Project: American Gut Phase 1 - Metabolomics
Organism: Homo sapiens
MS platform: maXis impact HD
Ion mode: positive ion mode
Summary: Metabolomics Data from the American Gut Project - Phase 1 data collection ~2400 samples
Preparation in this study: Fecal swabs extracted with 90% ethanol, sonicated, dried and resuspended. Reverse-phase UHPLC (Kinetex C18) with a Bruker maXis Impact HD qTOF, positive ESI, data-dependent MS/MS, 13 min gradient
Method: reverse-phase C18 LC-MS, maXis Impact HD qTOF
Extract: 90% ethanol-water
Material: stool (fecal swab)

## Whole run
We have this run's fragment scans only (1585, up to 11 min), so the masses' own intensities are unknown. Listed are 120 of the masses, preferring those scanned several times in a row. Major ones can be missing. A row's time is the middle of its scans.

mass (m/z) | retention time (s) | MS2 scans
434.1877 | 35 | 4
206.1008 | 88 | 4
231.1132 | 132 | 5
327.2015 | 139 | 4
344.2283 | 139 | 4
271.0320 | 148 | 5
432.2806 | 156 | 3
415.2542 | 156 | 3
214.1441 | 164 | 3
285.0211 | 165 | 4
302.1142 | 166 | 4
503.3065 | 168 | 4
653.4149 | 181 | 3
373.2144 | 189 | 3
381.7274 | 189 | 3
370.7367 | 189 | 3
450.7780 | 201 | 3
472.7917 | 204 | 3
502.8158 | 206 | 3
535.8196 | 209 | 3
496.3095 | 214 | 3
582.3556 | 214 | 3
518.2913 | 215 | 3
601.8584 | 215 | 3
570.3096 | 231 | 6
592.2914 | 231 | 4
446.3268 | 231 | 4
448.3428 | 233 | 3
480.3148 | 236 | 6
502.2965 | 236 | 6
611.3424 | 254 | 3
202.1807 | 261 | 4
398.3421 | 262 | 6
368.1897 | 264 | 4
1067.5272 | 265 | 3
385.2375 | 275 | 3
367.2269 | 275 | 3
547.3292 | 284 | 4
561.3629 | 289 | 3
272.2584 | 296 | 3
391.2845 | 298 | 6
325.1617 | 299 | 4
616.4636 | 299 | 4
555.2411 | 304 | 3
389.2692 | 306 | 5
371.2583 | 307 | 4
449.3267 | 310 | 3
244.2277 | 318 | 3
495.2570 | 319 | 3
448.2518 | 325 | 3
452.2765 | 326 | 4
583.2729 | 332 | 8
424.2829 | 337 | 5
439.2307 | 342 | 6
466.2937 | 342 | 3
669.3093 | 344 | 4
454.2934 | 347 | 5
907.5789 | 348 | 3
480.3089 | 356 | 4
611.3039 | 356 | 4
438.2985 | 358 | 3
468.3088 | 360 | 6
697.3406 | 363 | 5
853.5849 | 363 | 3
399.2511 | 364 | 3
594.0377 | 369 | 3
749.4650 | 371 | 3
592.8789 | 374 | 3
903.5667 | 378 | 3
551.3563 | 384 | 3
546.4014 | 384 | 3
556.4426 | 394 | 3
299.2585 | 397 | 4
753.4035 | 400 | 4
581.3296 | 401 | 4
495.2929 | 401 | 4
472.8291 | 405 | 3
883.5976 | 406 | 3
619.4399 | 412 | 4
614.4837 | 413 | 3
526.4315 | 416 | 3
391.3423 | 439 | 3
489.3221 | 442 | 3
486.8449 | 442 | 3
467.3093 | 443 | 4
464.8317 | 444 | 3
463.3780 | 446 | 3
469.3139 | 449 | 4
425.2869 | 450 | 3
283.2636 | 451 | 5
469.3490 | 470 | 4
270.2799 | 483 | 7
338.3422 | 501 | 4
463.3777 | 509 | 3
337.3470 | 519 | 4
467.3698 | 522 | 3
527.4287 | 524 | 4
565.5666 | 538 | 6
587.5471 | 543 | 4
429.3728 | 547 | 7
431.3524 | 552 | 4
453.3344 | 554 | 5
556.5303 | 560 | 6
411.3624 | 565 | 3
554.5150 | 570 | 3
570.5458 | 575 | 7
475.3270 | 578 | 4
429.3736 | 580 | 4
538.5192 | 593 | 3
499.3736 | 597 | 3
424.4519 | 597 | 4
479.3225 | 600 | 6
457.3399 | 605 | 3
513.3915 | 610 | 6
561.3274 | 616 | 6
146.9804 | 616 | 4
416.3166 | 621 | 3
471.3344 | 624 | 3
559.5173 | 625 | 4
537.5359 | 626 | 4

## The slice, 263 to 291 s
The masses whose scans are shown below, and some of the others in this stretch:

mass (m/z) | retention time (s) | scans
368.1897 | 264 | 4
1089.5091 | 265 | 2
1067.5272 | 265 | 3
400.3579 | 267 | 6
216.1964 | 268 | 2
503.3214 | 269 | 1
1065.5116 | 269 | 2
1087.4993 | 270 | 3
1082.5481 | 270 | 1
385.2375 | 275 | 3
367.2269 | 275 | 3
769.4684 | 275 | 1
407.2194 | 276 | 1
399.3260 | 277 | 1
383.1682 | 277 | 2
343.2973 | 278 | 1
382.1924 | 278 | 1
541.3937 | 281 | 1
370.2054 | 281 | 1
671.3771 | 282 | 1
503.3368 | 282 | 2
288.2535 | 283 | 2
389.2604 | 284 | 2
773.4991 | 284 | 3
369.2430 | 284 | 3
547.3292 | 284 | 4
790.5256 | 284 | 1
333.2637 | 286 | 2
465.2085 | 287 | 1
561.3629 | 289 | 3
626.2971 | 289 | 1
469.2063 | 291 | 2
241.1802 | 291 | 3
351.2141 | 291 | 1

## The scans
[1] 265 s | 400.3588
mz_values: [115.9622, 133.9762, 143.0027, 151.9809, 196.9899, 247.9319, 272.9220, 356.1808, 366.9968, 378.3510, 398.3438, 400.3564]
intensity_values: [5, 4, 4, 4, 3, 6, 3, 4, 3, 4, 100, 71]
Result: Composition C27H46NO+; not identified further. A better scan would help confirm this.

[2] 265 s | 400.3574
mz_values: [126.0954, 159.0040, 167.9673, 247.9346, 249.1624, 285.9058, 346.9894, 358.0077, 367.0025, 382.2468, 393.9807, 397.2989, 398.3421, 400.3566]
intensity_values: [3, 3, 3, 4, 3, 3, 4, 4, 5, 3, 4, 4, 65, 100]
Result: Composition C27H46NO+; not identified further. A better scan would help confirm this.

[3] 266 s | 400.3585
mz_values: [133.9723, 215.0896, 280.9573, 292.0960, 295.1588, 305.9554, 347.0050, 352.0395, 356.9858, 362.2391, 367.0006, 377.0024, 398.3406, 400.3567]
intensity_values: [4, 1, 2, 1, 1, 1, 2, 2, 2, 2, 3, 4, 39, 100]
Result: Composition C27H46NO+; not identified further. A better scan would help confirm this.

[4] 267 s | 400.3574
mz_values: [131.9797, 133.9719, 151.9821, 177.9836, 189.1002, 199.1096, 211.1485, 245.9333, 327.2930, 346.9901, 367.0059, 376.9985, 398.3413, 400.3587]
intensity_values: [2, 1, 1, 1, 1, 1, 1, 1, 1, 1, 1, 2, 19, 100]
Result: Composition C27H46NO+; not identified further. A better scan would help confirm this.

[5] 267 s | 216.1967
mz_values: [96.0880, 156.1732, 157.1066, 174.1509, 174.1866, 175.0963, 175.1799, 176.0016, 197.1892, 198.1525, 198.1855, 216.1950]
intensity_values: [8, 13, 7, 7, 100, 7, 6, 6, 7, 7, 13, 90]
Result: Composition C12H26NO2+; not identified further. A better scan would help confirm this.

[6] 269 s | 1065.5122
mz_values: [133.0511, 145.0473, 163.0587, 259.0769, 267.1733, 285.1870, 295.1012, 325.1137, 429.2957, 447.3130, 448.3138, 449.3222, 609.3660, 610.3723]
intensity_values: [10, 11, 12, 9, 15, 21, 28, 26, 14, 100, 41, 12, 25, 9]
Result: Ion C50H81O24+, likely [M+H]+ of C50H80O24; structure open.

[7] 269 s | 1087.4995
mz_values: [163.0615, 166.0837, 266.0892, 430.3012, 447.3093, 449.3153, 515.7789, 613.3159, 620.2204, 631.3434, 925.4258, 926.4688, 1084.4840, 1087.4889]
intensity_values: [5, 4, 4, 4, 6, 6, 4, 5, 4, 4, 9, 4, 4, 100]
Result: Elutes with scan 6, and the two masses fit one molecule, C50H80O24, as [M+H]+ there and [M+Na]+ here. The ion is then C50H80NaO24+.
Annotated peaks: 266.0892 C15H15NaO3+•; 613.3159 C29H50NaO12+; 1087.4889 C50H80NaO24+ precursor

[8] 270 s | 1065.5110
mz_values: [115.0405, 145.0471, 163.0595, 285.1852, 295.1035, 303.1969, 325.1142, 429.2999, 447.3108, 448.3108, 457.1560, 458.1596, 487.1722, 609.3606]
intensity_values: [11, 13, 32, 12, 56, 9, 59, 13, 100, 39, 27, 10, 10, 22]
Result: Ion C50H81O24+, likely [M+H]+ of C50H80O24; structure open. Confidence 0.98. Likely class: Steroids and steroid derivatives.
Candidates for C50H80O24 [M+H]+, with the chance of each: CC1CCC2(OC1)OC1CC3C4CC(O)C5CC(OC6OC(CO)C(OC7OC(CO)C(O)C(OC8OCC(O)C(O)C8O)C7OC7OC(CO)C(O)C(O)C7O)C(O)C6O)CCC5(C)C4CC(=O)C3(C)C1C2C: 37%; CC1CCC2(OC1)OC1CC3C4CC(O)C5CC(OC6OC(CO)C(OC7OC(CO)C(OC8OCC(O)C(O)C8O)C(O)C7OC7OC(CO)C(O)C(O)C7O)C(O)C6O)CCC5(C)C4CC(=O)C3(C)C1C2C: 9%; CC1CCC2(OC1)OC1CC3C4CCC5CC(OC6OC(CO)C(OC7OC(CO)C(O)C(OC8OCC(O)C(O)C8O)C7OC7OC(CO)C(O)C(O)C7O)C(O)C6O)C(O)CC5(C)C4CC(=O)C3(C)C1C2C: 7%; CC1COC2(OC3CC4C5CCC6CC(OC7OC(CO)C(OC8OC(CO)C(O)C(OC9OCC(O)C(O)C9O)C8OC8OC(CO)C(O)C(O)C8O)C(O)C7O)CCC6(C)C5CC(=O)C4(C)C3C2C)C(O)C1: 3%; other: 44%
Annotated peaks: 163.0595 C6H11O5+; 285.1852 C19H25O2+; 295.1035 C11H19O9+; 325.1142 C12H21O10+; 429.2999 C27H41O4+; 447.3108 C27H43O5+; 448.3108 C34H40+•; 487.1722 C29H27O7+; 609.3606 C33H53O10+

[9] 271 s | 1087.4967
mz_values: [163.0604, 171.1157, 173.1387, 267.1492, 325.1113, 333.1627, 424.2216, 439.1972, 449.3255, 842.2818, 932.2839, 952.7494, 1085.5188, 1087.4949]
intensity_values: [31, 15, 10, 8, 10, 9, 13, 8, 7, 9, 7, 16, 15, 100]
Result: Appears at about the same time as scan 6, and together they fit one molecule, C50H80O24, as [M+H]+ there and [M+Na]+ here. The ion is then C50H80NaO24+.
Annotated peaks: 163.0604 C6H11O5+; 171.1157 C13H15+; 439.1972 C22H31O9+; 842.2818 C36H51NaO21+•; 1087.4949 C50H80NaO24+ precursor

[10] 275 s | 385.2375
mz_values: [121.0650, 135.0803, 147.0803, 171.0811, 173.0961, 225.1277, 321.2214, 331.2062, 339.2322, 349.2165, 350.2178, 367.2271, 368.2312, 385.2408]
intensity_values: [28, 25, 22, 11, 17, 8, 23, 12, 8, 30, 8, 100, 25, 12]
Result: Level 3: related to the [M+H-H2O]+ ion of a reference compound, CC(C=CC(=O)O)C1CCC2C3C(=O)CC4CC(O)CCC4(C)C3CCC12C, with +O -H2 (+13.9793 Da). That gives C24H33O4+. The link is tentative.
Annotated peaks: 121.0650 C8H9O+; 147.0803 C10H11O+; 171.0811 C12H11O+; 173.0961 C12H13O+; 225.1277 C16H17O+; 321.2214 C23H29O+ (loss of CH2O2 + H2O); 331.2062 C24H27O+ (loss of 3 H2O); 349.2165 C24H29O2+ (loss of 2 H2O); 367.2271 C24H31O3+ (loss of H2O); 385.2408 C24H33O4+ precursor

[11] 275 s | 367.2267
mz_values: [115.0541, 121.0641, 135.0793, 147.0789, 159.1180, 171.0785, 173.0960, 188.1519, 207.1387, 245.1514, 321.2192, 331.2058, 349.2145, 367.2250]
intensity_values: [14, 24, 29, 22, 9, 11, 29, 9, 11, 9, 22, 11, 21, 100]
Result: Composition C24H31O3+; not identified further. Confidence 1.00. Likely class: Steroids and steroid derivatives.
Annotated peaks: 115.0541 C9H7+; 121.0641 C8H9O+; 135.0793 C9H11O+; 173.0960 C12H13O+; 207.1387 C13H19O2+; 321.2192 C23H29O+ (loss of CH2O2); 331.2058 C24H27O+ (loss of 2 H2O); 349.2145 C24H29O2+ (loss of H2O); 367.2250 C24H31O3+ precursor

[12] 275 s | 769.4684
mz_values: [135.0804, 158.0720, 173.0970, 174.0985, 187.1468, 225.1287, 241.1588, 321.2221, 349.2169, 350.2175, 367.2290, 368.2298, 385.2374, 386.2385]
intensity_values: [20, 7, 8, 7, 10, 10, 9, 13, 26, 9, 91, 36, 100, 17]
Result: Ion formula probably C48H65O8+. Confidence 0.82.
Annotated peaks: 135.0804 C9H11O+; 187.1468 C14H19+; 241.1588 C17H21O+; 321.2221 C23H29O+; 349.2169 C24H29O2+; 385.2374 C24H33O4+

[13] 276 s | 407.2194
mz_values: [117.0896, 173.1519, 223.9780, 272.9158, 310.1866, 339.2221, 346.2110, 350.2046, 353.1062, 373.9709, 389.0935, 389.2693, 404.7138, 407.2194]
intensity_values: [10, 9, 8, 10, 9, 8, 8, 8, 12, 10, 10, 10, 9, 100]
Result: Ion formula probably C24H32NaO4+. A better scan would help confirm this.

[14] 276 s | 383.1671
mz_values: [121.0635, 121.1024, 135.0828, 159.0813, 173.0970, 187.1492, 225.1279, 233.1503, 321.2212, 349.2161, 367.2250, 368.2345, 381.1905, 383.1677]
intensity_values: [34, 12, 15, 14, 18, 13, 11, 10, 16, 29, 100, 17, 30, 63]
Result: Ion formula probably C17H28NaO8+. A better scan would help confirm this. Much of the strong signal is not assigned to this ion.

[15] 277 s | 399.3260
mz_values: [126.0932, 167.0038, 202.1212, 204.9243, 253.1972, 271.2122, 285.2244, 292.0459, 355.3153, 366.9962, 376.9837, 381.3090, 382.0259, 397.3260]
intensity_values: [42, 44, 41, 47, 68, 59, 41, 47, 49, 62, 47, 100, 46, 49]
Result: Ion formula probably C27H43O2+.

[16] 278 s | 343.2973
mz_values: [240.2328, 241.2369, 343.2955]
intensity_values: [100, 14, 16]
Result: Composition C19H39N2O3+; not identified further. Confidence 0.91. Likely class: Carboxylic acids and derivatives. A better scan would help confirm this.
Annotated peaks: 240.2328 C15H30NO+; 343.2955 C19H39N2O3+ precursor

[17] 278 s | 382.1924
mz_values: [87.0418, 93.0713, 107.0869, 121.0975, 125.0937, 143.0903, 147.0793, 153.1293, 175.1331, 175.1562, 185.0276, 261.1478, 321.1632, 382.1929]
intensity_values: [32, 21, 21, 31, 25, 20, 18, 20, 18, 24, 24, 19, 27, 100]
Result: Ion formula probably C22H25FN3O2+. A better scan would help confirm this.

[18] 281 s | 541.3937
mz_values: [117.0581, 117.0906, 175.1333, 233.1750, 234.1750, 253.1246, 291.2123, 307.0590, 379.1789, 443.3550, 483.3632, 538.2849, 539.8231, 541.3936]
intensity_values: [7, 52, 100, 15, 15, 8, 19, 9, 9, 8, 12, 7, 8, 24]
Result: [M+H]+ of C27H56O10, probably PPG (9), CC(O)COC(C)COC(C)COC(C)COC(C)COC(C)COC(C)COC(C)COC(C)CO. Confidence 0.83. Likely class: Organooxygen compounds.
Candidates for C27H56O10 [M+H]+, with the chance of each: PPG (9), CC(O)COC(C)COC(C)COC(C)COC(C)COC(C)COC(C)COC(C)COC(C)CO: 83%; other: 17%
Annotated peaks: 117.0906 C6H13O2+; 175.1333 C9H19O3+; 233.1750 C12H25O4+; 541.3936 C27H57O10+ precursor

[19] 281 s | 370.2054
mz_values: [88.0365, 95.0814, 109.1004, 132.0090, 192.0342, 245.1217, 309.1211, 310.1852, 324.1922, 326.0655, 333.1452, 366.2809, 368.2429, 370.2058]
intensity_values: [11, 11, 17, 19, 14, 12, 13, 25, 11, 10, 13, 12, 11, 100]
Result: Ion formula probably C19H32NO4S+. A better scan would help confirm this.

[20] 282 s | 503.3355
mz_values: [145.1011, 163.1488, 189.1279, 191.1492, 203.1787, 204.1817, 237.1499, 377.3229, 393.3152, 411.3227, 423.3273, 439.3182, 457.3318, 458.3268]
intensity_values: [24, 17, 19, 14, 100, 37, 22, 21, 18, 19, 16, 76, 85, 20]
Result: Composition C30H47O6+; not identified further. Confidence 0.99.
Candidates for C30H46O6 [M+H]+, with the chance of each: Medicagenic acid, CC1(C)CCC2(C(=O)O)CCC3(C)C(=CCC4C5(C)CC(O)C(O)C(C)(C(=O)O)C5CCC43C)C2C1: 25%; C=C(CO)C1CCC2(C(=O)O)CCC3(C)C(CCC4C5(C)CCC(O)C(C)(C(=O)O)C5CCC43C)C12: 4%; other: 71%
Annotated peaks: 145.1011 C11H13+; 189.1279 C13H17O+; 203.1787 C15H23+; 393.3152 C28H41O+; 411.3227 C28H43O2+ (loss of C2H4O4); 423.3273 C29H43O2+ (loss of CH4O4); 439.3182 C29H43O3+ (loss of CH2O2 + H2O); 457.3318 C29H45O4+ (loss of CH2O2)

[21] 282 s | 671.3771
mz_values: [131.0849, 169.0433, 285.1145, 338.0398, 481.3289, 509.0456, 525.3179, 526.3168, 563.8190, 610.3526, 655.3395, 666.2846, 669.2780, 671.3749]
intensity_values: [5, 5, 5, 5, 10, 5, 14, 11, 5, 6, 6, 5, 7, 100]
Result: Composition C36H56NaO10+; not identified further.

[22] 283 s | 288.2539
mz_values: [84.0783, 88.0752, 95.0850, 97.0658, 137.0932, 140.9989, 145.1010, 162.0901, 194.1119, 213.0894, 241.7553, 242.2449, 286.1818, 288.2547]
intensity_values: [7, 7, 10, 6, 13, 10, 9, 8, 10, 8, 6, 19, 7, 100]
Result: Ion formula probably C16H34NO3+.

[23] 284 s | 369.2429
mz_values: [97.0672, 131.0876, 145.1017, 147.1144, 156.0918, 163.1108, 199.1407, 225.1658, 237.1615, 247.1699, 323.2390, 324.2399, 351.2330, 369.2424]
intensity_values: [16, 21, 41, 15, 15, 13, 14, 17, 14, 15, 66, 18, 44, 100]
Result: Composition C24H33O3+; not identified further.

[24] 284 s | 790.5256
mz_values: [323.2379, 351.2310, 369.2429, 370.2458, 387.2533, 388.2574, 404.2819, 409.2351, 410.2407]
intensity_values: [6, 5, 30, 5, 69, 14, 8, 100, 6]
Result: Ion formula probably C48H72NO8+. Another ion of the same compound would help confirm this. Confidence 0.74.
Annotated peaks: 323.2379 C23H31O+; 351.2310 C24H31O2+; 369.2429 C24H33O3+; 387.2533 C24H35O4+; 409.2351 C26H33O4+

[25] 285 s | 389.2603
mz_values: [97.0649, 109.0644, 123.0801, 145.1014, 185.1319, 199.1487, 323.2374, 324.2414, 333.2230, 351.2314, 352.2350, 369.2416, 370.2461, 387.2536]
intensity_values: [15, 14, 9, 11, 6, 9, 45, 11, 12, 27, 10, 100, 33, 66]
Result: Low-mass fragments fit 145.1014 C11H13+, 97.0649 C6H9O+. No formula scored well. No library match.

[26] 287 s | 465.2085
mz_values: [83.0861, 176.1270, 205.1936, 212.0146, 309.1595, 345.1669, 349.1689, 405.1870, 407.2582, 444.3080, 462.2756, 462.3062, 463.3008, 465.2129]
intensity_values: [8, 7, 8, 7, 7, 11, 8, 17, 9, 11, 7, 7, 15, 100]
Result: Mass differences fit C2H4O2 to 405.1870. Low-mass fragments fit 83.0861 C6H11+. No formula scored well. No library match.

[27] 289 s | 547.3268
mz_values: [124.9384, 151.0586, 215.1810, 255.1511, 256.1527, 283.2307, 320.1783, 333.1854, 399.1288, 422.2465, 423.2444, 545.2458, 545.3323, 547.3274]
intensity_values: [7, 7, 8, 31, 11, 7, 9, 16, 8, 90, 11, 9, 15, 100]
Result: Ion C32H43N4O4+, likely [M+H]+ of C32H42N4O4; structure open. Confidence 0.74. Likely class: Tetrapyrroles and derivatives. A better scan would help confirm this.
Annotated peaks: 320.1783 C22H24O2+•; 333.1854 C23H25O2+; 422.2465 C30H32NO+; 423.2444 C29H31N2O+; 547.3274 C32H43N4O4+ precursor

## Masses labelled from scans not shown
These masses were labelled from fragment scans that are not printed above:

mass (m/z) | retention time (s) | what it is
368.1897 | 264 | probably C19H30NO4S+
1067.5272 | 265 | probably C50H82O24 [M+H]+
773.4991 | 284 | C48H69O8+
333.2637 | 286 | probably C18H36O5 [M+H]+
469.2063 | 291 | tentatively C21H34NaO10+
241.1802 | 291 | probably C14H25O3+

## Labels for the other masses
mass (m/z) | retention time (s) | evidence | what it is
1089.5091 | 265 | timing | probably [M+Na]+ of the molecule that gives 1067.5272 (C50H82O24)
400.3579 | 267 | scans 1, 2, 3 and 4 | probably C27H46NO+
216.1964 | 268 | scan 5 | probably C12H26NO2+
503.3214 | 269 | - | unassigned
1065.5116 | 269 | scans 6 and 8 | probably C50H80O24 [M+H]+
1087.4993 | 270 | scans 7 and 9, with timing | probably [M+Na]+ of the molecule that gives 1065.5116 (C50H80O24)
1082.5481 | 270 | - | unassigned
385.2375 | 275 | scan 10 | C24H33O4+
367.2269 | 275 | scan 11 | C24H31O3+
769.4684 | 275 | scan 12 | tentatively C48H65O8+
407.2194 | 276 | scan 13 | tentatively C24H32NaO4+
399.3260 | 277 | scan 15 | tentatively C27H43O2+
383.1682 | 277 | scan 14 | tentatively C17H28NaO8+ (the spectrum may be mixed)
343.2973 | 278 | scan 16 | probably C19H39N2O3+
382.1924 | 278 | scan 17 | tentatively C22H25FN3O2+
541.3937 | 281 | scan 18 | likely PPG (9), C27H56O10 [M+H]+, usually a lab contaminant
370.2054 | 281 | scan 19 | tentatively C19H32NO4S+
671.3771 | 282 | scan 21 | probably C36H56NaO10+
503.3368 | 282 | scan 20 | C30H47O6+
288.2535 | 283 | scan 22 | tentatively C16H34NO3+
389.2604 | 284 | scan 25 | unassigned
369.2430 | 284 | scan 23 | probably C24H33O3+
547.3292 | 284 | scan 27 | probably C32H42N4O4 [M+H]+
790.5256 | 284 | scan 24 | tentatively C48H72NO8+
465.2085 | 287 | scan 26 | unassigned
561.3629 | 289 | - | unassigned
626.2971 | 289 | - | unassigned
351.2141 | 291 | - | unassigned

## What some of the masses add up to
- At 265 s, 2 masses probably come from one molecule, C50H82O24: 1067.5272 [M+H]+ and 1089.5091 [M+Na]+.
- At 269 s, 2 masses probably come from one molecule, C50H80O24: 1065.5116 [M+H]+ and 1087.4993 [M+Na]+.